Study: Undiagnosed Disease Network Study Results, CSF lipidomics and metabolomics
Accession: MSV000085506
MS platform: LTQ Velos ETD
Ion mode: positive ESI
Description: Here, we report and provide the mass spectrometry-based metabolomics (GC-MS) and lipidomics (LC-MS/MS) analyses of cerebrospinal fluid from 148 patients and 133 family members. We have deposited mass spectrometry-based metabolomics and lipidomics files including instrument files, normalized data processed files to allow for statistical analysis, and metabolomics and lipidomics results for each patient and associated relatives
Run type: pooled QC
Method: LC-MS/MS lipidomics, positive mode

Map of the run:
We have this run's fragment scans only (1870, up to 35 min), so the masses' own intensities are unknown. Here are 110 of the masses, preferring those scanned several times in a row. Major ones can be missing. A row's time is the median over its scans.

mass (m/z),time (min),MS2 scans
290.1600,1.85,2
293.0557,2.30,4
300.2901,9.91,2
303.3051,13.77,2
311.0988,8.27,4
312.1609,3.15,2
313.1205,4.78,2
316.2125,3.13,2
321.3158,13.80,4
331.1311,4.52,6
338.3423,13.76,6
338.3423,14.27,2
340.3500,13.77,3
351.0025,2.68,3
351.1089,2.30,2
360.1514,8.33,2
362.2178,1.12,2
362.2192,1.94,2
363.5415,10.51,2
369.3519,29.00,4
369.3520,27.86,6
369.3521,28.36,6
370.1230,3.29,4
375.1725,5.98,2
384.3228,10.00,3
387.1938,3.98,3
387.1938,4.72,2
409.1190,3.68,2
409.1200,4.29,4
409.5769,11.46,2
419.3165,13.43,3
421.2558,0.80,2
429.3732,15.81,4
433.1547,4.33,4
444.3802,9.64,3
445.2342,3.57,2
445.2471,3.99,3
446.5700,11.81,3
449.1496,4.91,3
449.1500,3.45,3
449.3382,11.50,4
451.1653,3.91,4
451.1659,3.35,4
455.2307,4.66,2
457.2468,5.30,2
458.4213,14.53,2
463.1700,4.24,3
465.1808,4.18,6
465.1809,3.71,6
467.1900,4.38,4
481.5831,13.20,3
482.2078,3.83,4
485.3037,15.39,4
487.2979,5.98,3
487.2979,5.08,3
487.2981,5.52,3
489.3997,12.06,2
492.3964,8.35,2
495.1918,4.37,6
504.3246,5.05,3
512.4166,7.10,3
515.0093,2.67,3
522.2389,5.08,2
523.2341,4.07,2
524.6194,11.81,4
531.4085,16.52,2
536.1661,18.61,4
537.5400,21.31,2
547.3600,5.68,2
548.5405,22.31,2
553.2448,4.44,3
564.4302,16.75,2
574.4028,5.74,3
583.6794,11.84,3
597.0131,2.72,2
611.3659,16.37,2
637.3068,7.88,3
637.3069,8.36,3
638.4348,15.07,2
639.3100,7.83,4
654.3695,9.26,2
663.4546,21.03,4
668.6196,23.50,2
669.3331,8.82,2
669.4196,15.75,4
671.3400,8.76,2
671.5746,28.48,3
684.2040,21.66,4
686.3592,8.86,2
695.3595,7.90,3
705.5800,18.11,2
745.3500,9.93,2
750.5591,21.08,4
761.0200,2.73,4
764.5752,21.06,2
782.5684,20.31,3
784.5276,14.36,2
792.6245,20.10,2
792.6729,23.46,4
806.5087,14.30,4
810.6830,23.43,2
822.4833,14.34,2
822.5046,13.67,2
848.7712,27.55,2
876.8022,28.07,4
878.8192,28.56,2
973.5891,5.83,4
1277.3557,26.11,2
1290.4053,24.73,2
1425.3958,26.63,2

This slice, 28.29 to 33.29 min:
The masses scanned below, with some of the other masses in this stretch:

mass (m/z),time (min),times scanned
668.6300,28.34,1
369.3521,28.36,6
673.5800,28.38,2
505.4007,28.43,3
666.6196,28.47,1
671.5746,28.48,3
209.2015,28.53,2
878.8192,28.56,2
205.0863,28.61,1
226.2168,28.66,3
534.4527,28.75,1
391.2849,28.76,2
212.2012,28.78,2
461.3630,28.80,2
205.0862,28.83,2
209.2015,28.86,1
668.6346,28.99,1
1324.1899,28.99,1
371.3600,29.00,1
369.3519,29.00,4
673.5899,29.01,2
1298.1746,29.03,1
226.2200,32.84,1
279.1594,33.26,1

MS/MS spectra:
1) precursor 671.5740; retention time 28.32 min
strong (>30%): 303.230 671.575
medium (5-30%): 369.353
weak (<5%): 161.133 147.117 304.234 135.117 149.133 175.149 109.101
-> Tentatively the lipid CE 18:2 (C45H76O2, [M+Na]+). Confidence 0.58.
Assigned peaks:
  671.575 C45H76NaO2+ (precursor)
  369.353 C27H45+
  303.230 C18H32NaO2+
  161.133 C12H17+
  147.117 C11H15+

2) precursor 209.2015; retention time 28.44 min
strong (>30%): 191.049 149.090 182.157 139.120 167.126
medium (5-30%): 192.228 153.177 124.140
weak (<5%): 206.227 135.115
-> Composition C13H25N2+; not identified further. A better scan would help confirm this. Much of the strong signal is not assigned to this ion.

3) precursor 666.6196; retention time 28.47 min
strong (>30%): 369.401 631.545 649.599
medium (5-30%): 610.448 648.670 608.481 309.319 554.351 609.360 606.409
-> Comes out with scan 1, and the two masses fit one molecule, C45H76O2, as [M+Na]+ there and [M+NH4]+ here. That would make the ion C45H80NO2+.

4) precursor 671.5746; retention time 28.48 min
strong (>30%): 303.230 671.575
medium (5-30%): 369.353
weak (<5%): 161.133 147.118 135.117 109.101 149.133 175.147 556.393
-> Tentatively the lipid CE 18:2 (C45H76O2, [M+Na]+). Confidence 0.57.
Assigned peaks:
  671.575 C45H76NaO2+ (precursor)
  369.353 C27H45+
  303.230 C18H32NaO2+
  161.133 C12H17+

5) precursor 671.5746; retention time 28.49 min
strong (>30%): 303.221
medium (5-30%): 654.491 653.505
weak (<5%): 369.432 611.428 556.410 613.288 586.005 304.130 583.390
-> Composition C45H76NaO2+; not identified further. A better scan would help confirm this.

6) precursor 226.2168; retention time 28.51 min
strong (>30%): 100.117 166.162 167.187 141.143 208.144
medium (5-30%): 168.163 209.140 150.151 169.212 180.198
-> Ion formula probably C14H28NO+. A better scan would help confirm this. Much of the strong signal is not assigned to this ion.

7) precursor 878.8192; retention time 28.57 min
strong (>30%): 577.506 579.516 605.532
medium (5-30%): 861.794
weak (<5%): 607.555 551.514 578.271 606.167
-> Ion formula probably C55H108NO6+.

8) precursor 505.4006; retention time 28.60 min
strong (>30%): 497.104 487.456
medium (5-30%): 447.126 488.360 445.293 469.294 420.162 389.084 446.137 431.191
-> Ion formula probably C30H53N2O4+. A better scan would help confirm this.

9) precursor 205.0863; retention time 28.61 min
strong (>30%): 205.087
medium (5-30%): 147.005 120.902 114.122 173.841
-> Ion formula probably C12H13O3+.

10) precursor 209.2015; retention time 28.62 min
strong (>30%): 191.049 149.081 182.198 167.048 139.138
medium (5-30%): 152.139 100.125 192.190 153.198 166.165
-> Composition C13H25N2+; not identified further. A better scan would help confirm this. Much of the strong signal is not assigned to this ion.

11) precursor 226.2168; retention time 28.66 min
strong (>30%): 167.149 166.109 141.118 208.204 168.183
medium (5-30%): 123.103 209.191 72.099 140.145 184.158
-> Ion formula probably C14H28NO+. Much of the strong signal is not assigned to this ion.

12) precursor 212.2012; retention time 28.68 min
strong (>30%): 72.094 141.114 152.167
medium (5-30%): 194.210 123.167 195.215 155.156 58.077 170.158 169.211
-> Ion formula probably C13H26NO+. Confidence 0.86.
Possible structures for C13H25NO [M+H]+ (probability):
  N-Ethyl-4-menthane-3-carboxamide, CCNC(=O)C1CC(C)CCC1C(C)C, p=0.22
  1-piperidin-1-yloctan-1-one, CCCCCCCC(=O)N1CCCCC1, p=0.04
  other, p=0.74

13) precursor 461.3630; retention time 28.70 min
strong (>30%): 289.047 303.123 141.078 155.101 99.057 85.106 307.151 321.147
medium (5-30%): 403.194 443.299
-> Ion formula probably C29H49O4+. Another ion of the same compound would help confirm this. Much of the strong signal is not assigned to this ion.

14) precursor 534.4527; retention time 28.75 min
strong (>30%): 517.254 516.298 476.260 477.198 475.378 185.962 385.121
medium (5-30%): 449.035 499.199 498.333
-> Ion formula probably C33H60NO4+. A better scan would help confirm this.

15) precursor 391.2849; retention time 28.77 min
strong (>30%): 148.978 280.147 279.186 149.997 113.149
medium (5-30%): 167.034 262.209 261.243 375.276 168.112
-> Ion formula probably C24H39O4+. Much of the strong signal is not assigned to this ion.

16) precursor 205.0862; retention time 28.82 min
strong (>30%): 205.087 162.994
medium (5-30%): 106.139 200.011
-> Ion formula probably C12H13O3+.

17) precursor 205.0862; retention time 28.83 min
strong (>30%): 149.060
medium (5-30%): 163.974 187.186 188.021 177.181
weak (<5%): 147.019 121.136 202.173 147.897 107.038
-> Ion formula probably C12H13O3+. Confidence 0.80.
Assigned peaks:
  149.060 C9H9O2+ (loss of C3H4O)

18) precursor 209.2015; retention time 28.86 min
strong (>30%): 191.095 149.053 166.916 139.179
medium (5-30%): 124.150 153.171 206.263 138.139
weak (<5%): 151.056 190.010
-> Ion formula probably C13H25N2+. A better scan would help confirm this. Much of the strong signal is not assigned to this ion.

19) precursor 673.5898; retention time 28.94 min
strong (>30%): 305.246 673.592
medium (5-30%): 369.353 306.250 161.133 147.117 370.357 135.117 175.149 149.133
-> Ion C45H78NaO2+, likely [M+Na]+ of C45H78O2; structure open. Confidence 0.97.
Assigned peaks:
  673.592 C45H78NaO2+ (precursor)
  369.353 C27H45+
  305.246 C18H34NaO2+
  175.149 C13H19+
  161.133 C12H17+
  149.133 C11H17+
  147.117 C11H15+
  135.117 C10H15+

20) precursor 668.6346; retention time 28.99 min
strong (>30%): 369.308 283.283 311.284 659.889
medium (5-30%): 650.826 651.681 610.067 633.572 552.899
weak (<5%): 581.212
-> Elutes with scan 19, and together they fit one molecule, C45H78O2, as [M+Na]+ there and [M+NH4]+ here. So this ion is probably C45H82NO2+.

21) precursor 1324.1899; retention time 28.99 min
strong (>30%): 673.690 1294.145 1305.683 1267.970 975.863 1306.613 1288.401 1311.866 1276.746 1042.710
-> Ion formula probably C90H156NaO4+. Another ion of the same compound would help confirm this.

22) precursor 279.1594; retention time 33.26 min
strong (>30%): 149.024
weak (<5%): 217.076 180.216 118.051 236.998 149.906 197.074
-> Ion C16H23O4+, likely [M+H]+ of C16H22O4; structure open. Confidence 0.93. Likely class: Benzene and substituted derivatives.
Assigned peaks:
  149.024 C8H5O3+

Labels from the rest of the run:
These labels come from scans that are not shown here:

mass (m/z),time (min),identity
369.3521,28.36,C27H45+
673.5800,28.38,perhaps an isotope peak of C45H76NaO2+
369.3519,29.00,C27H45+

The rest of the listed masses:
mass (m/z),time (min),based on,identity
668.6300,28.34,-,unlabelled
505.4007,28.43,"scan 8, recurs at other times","tentatively C30H53N2O4+ (perhaps background, or a peak's tail)"
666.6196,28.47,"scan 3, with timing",probably [M+NH4]+ of the molecule that gives 671.5746 (tentatively CE 18:2)
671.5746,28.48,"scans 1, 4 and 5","tentatively CE 18:2, C45H76O2 [M+Na]+"
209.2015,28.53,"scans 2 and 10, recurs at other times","probably C13H25N2+ (the spectrum may be mixed) (perhaps background, or a peak's tail)"
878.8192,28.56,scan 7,tentatively C55H108NO6+
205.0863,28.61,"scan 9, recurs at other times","tentatively C12H13O3+ (perhaps background, or a peak's tail)"
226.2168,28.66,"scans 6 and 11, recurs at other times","tentatively C14H28NO+ (the spectrum may be mixed) (perhaps background, or a peak's tail)"
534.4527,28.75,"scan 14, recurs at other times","tentatively C33H60NO4+ (perhaps background, or a peak's tail)"
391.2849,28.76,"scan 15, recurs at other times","tentatively C24H39O4+ (the spectrum may be mixed) (perhaps background, or a peak's tail)"
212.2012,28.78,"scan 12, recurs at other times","tentatively C13H26NO+ (perhaps background, or a peak's tail)"
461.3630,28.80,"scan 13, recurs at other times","tentatively C29H49O4+ (the spectrum may be mixed) (perhaps background, or a peak's tail)"
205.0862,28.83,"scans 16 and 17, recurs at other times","tentatively C12H13O3+ (perhaps background, or a peak's tail)"
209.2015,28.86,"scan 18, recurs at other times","tentatively C13H25N2+ (the spectrum may be mixed) (perhaps background, or a peak's tail)"
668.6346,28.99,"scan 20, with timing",probably [M+NH4]+ of the molecule that gives 673.5899 (C45H78O2)
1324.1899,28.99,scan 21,tentatively C90H156NaO4+
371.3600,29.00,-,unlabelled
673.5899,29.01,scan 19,probably C45H78O2 [M+Na]+
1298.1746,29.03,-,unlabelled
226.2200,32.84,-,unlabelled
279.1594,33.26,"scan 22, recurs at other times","probably C16H22O4 [M+H]+ (perhaps background, or a peak's tail)"

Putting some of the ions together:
- At 28.48 min, 2 masses probably come from one molecule, tentatively CE 18:2 (C45H76O2): 671.5746 [M+Na]+ and 666.6196 [M+NH4]+.
- At 29.01 min, 2 masses probably come from one molecule, C45H78O2: 673.5899 [M+Na]+ and 668.6346 [M+NH4]+.